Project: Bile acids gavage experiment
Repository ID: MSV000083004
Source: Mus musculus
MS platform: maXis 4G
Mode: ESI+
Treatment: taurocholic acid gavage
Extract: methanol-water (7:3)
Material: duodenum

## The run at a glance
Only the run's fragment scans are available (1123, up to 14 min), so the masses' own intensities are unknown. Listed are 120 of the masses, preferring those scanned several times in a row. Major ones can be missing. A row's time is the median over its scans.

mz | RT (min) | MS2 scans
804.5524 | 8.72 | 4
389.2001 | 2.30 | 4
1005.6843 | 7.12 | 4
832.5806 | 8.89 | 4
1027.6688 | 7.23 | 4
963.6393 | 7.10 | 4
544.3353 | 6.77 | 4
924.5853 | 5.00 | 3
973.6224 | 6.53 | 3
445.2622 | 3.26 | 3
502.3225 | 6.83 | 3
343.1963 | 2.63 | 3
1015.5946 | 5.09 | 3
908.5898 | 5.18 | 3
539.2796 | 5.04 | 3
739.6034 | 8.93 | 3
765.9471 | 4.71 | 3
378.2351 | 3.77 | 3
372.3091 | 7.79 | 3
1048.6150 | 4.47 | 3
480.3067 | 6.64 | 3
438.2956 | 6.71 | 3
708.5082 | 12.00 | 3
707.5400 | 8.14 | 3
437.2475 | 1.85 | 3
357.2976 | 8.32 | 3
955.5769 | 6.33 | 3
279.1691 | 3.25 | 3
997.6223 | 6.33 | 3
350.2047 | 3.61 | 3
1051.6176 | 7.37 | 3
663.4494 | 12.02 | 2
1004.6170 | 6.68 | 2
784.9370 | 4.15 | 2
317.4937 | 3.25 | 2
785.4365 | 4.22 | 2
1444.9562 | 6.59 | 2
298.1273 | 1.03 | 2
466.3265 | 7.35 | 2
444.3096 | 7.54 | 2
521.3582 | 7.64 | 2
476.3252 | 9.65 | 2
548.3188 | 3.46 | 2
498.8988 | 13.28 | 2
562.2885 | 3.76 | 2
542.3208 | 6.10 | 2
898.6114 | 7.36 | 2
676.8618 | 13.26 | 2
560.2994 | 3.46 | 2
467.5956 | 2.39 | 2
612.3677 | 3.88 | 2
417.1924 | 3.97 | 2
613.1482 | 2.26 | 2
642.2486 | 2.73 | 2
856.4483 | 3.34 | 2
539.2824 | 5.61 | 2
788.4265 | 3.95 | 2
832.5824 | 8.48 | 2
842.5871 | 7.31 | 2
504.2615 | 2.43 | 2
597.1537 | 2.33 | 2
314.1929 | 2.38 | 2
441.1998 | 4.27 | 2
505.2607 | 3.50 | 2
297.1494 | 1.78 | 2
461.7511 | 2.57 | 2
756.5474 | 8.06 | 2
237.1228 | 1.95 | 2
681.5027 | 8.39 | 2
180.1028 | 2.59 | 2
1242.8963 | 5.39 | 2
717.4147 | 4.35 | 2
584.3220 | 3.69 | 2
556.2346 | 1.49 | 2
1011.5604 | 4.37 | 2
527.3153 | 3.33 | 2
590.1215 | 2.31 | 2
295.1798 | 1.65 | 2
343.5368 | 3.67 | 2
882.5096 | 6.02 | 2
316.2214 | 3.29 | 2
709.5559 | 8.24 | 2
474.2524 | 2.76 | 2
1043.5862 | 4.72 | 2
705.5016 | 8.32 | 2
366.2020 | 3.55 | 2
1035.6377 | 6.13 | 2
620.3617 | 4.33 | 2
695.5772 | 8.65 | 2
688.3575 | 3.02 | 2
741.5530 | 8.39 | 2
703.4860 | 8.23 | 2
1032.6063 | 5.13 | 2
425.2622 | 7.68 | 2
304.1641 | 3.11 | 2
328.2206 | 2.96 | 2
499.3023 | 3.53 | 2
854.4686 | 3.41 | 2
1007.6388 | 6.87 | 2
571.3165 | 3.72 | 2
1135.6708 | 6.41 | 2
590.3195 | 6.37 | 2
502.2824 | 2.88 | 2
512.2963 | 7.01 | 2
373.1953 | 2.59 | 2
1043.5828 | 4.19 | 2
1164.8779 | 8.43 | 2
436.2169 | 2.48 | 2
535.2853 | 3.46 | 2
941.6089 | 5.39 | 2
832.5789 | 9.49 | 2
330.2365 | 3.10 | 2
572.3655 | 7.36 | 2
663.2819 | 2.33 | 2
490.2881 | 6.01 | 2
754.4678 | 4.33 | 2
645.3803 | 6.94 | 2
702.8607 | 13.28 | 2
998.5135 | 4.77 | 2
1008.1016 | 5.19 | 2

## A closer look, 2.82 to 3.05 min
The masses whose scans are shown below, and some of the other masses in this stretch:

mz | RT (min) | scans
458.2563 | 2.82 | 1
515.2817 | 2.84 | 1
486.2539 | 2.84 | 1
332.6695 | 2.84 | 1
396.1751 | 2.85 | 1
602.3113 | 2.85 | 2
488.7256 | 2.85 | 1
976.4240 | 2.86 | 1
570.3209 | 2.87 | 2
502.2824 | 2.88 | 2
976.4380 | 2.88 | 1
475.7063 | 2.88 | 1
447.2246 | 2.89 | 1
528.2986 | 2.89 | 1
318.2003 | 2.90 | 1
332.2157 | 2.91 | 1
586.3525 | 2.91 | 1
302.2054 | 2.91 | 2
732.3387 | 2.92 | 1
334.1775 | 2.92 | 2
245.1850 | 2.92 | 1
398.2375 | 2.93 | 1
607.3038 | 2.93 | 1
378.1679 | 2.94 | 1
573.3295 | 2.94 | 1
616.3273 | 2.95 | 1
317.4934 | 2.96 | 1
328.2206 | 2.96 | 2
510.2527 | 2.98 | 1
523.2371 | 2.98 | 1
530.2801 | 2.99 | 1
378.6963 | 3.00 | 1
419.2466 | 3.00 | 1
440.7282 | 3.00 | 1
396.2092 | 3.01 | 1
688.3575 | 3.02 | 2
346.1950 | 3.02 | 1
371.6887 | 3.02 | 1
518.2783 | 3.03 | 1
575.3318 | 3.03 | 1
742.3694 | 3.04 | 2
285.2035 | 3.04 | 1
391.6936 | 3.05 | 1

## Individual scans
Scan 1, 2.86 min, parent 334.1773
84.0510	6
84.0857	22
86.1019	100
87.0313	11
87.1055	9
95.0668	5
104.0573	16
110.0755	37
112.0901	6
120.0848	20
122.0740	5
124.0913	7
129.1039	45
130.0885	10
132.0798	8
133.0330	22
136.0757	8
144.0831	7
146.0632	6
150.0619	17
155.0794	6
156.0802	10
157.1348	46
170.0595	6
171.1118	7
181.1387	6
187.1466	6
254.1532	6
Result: Ion formula probably C14H28N3O4S+. A better scan would help confirm this. Some main peaks are unassigned, so the spectrum may be mixed.

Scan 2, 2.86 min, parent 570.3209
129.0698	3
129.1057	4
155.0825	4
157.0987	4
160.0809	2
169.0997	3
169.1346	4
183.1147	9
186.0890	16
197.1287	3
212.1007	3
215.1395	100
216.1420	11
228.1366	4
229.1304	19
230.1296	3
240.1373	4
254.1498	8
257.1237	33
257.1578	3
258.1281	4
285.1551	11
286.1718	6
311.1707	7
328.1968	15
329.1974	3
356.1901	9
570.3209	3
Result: Likely formula C25H43N7O8 ([M+H]+, ion C25H44N7O8+). Class: Polypeptides.
Peak formulas, by exact mass: 155.0825: C7H11N2O2+ | 215.1395: C10H19N2O3+ | 229.1304: C9H17N4O3+ | 254.1498: C12H20N3O3+ | 286.1718: C8H24N5O6+ | 356.1901: C10H26N7O7+ | 570.3209: C25H44N7O8+ precursor

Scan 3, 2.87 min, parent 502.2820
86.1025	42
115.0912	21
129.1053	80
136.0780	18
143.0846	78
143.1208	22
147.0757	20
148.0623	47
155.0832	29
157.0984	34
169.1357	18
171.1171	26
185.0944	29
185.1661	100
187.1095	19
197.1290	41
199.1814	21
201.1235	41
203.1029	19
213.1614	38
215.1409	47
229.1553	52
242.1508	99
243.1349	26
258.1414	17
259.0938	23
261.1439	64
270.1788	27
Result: Fragments with one fitting formula: 171.1171 C13H15+, 147.0757 C5H11N2O3+. No confident formula. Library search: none.

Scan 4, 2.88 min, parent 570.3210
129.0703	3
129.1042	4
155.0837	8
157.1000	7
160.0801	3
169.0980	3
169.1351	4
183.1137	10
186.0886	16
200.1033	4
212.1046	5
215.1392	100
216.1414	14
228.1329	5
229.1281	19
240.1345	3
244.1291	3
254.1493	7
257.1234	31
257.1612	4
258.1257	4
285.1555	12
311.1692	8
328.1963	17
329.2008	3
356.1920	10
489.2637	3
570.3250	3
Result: Likely formula C25H43N7O8 ([M+H]+, ion C25H44N7O8+). Class: Polypeptides.
Peak formulas, by exact mass: 183.1137: C9H15N2O2+ | 215.1392: C10H19N2O3+ | 254.1493: C12H20N3O3+ | 570.3250: C25H44N7O8+ precursor

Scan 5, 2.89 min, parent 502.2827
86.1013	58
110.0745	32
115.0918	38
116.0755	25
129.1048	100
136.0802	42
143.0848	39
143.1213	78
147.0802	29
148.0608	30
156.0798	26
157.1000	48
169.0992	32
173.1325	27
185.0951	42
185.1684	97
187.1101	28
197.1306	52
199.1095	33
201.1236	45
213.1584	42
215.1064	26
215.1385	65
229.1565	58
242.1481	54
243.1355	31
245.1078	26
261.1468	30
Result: Ion formula probably C22H40N5O8+. The call may need more than this one scan.

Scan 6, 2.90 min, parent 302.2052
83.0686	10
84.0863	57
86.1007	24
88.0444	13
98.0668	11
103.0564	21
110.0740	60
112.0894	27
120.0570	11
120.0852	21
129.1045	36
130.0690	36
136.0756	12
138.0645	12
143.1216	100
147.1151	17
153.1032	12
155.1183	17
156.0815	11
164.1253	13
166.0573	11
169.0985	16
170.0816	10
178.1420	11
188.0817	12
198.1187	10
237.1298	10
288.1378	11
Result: No confident formula. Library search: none.

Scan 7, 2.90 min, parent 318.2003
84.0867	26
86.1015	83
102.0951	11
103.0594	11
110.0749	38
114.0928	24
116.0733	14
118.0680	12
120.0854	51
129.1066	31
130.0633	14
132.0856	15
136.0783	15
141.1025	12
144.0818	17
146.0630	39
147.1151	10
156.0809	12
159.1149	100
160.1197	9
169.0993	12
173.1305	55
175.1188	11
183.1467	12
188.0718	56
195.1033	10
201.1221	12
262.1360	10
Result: Fragments with one fitting formula: 156.0809 C11H10N+, 144.0818 C10H10N+. No confident formula. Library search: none.

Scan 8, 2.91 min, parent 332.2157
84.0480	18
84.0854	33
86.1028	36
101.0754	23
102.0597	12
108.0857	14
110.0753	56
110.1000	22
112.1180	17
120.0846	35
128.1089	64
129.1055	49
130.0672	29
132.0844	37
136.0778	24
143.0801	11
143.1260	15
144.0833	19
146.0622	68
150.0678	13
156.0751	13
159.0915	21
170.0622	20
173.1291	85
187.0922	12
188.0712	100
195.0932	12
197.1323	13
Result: Composition C15H30N3O5+; not identified further. A better scan would help confirm this. Some main peaks are unassigned, so the spectrum may be mixed.

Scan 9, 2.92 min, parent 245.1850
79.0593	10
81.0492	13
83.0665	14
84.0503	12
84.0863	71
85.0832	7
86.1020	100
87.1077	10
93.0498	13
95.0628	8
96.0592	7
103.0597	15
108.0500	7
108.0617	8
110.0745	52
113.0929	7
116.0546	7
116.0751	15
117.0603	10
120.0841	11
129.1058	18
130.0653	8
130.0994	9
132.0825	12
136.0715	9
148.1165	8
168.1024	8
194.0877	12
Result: Composition C12H25N2O3+; not identified further. A better scan would help confirm this. Some main peaks are unassigned, so the spectrum may be mixed.

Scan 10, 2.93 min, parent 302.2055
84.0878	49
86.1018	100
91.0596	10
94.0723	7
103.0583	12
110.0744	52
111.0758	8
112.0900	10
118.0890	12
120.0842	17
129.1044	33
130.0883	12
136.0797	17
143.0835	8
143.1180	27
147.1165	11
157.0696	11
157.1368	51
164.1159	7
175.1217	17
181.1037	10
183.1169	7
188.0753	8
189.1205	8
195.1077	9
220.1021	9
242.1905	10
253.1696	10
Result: No confident formula. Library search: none.

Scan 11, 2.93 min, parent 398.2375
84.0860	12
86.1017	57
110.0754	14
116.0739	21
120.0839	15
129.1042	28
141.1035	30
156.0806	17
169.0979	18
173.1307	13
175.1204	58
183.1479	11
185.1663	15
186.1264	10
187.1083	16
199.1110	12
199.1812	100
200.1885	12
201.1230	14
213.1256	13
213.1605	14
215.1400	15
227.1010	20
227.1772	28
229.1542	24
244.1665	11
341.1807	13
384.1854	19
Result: Fragments with one fitting formula: 156.0806 C11H10N+, 141.1035 C7H13N2O+. No confident formula. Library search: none.

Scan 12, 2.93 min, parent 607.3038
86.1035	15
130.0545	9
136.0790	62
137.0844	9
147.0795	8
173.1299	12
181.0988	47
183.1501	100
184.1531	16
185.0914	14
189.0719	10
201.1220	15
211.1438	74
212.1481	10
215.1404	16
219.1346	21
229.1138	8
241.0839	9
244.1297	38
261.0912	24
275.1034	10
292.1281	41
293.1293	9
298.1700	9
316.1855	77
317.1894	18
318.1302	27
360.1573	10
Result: Likely formula C28H42N6O9 ([M+H]+, ion C28H43N6O9+).
Peak formulas, by exact mass: 173.1299: C8H17N2O2+ | 183.1501: C10H19N2O+ | 185.0914: C8H13N2O3+ | 211.1438: C11H19N2O2+ | 215.1404: C10H19N2O3+ | 229.1138: C5H17N4O6+ | 244.1297: C10H18N3O4+ | 261.0912: C18H13O2+ | 360.1573: C18H22N3O5+
Structure candidates for C28H42N6O9 [M+H]+, most likely first: CC(C)CC(NC(=O)C1CCCN1C(=O)C(CCC(N)=O)NC(=O)C(N)Cc1ccc(O)cc1)C(=O)NC(CO)C(=O)O (in silico): 0.08 | CCC(C)C(NC(=O)C1CCCN1C(=O)C(CCC(N)=O)NC(=O)C(N)Cc1ccc(O)cc1)C(=O)NC(CO)C(=O)O (in silico): 0.05 | other: 0.87

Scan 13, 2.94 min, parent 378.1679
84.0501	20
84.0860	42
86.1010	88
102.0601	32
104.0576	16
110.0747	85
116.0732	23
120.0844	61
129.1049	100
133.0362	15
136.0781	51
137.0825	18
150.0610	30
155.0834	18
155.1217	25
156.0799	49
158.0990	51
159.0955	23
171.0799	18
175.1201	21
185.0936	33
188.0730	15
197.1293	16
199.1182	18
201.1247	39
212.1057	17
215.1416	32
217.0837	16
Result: No confident formula. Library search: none.

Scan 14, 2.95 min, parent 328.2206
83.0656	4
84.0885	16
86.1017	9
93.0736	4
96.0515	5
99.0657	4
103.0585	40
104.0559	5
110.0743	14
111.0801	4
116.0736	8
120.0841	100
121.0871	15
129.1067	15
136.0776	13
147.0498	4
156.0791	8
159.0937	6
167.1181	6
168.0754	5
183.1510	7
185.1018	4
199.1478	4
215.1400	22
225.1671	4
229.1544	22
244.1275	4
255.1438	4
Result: Ion formula probably C16H30N3O4+. A better scan would help confirm this. Some main peaks are unassigned, so the spectrum may be mixed.

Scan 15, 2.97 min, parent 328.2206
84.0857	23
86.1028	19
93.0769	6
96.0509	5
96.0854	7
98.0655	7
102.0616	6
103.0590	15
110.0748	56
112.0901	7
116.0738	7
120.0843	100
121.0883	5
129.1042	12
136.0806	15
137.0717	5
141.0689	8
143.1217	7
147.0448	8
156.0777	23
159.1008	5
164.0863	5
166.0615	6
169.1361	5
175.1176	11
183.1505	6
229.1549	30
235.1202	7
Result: Ion formula probably C16H30N3O4+. A better scan would help confirm this. Some main peaks are unassigned, so the spectrum may be mixed.

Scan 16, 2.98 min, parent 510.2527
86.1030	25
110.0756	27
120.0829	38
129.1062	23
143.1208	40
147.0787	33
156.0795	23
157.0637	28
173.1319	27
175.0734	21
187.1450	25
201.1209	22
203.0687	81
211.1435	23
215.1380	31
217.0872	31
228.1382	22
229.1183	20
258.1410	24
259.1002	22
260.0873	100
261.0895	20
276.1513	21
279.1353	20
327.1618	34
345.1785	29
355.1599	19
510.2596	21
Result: Ion formula probably C21H37N5NaO8+. This ion alone may not settle the call.
Peak formulas, by exact mass: 147.0787: C8H12NaO+ | 156.0795: C9H11NNa+ | 173.1319: C13H17+ | 175.0734: C9H12NaO2+ | 201.1209: C7H18N2NaO3+ | 203.0687: C10H12NaO3+ | 217.0872: C13H13O3+ | 228.1382: C15H18NO+ | 229.1183: C10H17N2O4+ | 259.1002: C7H16N4NaO5+ | 510.2596: C21H37N5NaO8+ precursor

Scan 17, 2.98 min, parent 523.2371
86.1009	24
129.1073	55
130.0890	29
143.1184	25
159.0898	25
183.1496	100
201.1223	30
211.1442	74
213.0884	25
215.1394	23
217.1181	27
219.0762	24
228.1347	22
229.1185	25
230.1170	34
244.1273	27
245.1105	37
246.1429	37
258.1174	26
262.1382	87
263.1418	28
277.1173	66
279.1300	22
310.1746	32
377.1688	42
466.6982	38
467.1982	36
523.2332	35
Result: No confident formula. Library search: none.

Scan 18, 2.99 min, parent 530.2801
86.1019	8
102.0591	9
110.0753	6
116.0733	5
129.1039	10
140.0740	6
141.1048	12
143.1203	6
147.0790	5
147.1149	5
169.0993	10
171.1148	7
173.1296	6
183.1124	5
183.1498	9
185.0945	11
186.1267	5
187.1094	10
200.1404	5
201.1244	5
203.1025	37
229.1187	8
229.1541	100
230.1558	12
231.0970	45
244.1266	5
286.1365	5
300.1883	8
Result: Likely formula C23H39N5O9 ([M+H]+, ion C23H40N5O9+). Class: Polypeptides. A better scan would help confirm this.
Peak formulas, by exact mass: 173.1296: C8H17N2O2+ | 183.1124: C9H15N2O2+ | 183.1498: C10H19N2O+ | 185.0945: C11H11N3+• | 186.1267: C13H16N+ | 187.1094: C11H13N3+• | 200.1404: C9H18N3O2+ | 201.1244: C9H17N2O3+ | 203.1025: C8H15N2O4+ | 229.1187: C10H17N2O4+ | 229.1541: C11H21N2O3+ | 231.0970: C9H15N2O5+ | 244.1266: C5H18N5O6+ | 286.1365: C7H20N5O7+ | 300.1883: C9H26N5O6+

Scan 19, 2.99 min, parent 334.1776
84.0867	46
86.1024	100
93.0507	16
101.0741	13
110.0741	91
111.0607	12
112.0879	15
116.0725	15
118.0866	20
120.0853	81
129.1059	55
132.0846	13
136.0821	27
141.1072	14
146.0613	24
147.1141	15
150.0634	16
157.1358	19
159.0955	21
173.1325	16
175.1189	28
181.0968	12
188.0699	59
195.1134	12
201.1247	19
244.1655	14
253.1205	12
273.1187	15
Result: Ion formula probably C14H28N3O4S+. A better scan would help confirm this.

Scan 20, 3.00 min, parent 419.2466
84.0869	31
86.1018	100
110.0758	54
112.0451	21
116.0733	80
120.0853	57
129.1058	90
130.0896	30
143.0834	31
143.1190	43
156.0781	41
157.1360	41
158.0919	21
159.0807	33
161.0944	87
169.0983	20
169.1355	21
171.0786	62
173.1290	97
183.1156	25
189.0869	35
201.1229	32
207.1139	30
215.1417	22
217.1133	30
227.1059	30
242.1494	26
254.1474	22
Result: Ion formula probably C18H35N4O7+. A better scan would help confirm this.

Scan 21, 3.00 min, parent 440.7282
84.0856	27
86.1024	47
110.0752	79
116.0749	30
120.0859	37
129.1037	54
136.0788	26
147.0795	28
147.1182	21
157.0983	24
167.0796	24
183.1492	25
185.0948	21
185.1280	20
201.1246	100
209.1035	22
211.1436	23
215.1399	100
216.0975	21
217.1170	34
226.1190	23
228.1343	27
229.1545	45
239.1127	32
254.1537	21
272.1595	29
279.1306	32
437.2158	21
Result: No confident formula. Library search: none.

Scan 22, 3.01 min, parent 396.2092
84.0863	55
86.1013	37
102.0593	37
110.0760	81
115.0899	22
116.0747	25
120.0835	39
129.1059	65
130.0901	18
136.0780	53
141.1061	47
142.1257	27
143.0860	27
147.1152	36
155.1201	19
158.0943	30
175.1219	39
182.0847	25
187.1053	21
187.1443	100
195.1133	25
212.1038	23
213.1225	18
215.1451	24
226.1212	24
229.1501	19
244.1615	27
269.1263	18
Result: Ion formula probably C19H30N3O6+. A better scan would help confirm this. Some main peaks are unassigned, so the spectrum may be mixed.

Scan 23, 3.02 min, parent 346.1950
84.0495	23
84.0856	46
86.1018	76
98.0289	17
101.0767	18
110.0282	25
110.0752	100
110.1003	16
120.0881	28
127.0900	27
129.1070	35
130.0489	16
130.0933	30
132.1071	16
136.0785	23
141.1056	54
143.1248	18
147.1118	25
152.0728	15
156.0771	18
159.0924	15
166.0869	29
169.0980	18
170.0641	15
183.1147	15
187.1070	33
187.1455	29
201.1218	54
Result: Ion formula probably C15H28N3O6+. A better scan would help confirm this. Some main peaks are unassigned, so the spectrum may be mixed.

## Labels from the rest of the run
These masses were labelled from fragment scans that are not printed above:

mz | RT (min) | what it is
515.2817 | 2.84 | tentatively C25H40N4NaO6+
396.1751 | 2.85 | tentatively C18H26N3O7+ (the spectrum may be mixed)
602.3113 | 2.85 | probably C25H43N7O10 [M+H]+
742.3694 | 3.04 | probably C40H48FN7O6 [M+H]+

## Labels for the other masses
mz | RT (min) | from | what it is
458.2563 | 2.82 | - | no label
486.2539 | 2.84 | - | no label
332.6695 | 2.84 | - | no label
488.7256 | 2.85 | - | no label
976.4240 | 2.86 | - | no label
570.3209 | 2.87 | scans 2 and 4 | probably C25H43N7O8 [M+H]+
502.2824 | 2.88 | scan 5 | tentatively C22H40N5O8+
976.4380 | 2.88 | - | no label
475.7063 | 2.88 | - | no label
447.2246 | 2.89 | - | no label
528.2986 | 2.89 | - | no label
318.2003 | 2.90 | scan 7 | no label
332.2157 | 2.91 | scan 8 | probably C15H30N3O5+ (the spectrum may be mixed)
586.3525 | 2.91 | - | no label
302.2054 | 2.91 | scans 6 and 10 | no label
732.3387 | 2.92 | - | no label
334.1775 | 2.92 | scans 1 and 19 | tentatively C14H28N3O4S+ (the spectrum may be mixed)
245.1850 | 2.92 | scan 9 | probably C12H25N2O3+ (the spectrum may be mixed)
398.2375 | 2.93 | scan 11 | no label
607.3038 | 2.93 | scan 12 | probably C28H42N6O9 [M+H]+
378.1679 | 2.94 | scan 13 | no label
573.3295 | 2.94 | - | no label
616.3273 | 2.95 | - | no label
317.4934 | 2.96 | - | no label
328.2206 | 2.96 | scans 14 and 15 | tentatively C16H30N3O4+ (the spectrum may be mixed)
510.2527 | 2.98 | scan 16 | tentatively C21H37N5NaO8+
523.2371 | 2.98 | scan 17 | no label
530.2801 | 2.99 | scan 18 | probably C23H39N5O9 [M+H]+
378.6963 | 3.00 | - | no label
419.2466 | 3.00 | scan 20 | tentatively C18H35N4O7+
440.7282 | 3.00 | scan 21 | no label
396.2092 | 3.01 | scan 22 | tentatively C19H30N3O6+ (the spectrum may be mixed)
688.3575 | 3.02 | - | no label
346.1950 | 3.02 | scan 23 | tentatively C15H28N3O6+ (the spectrum may be mixed)
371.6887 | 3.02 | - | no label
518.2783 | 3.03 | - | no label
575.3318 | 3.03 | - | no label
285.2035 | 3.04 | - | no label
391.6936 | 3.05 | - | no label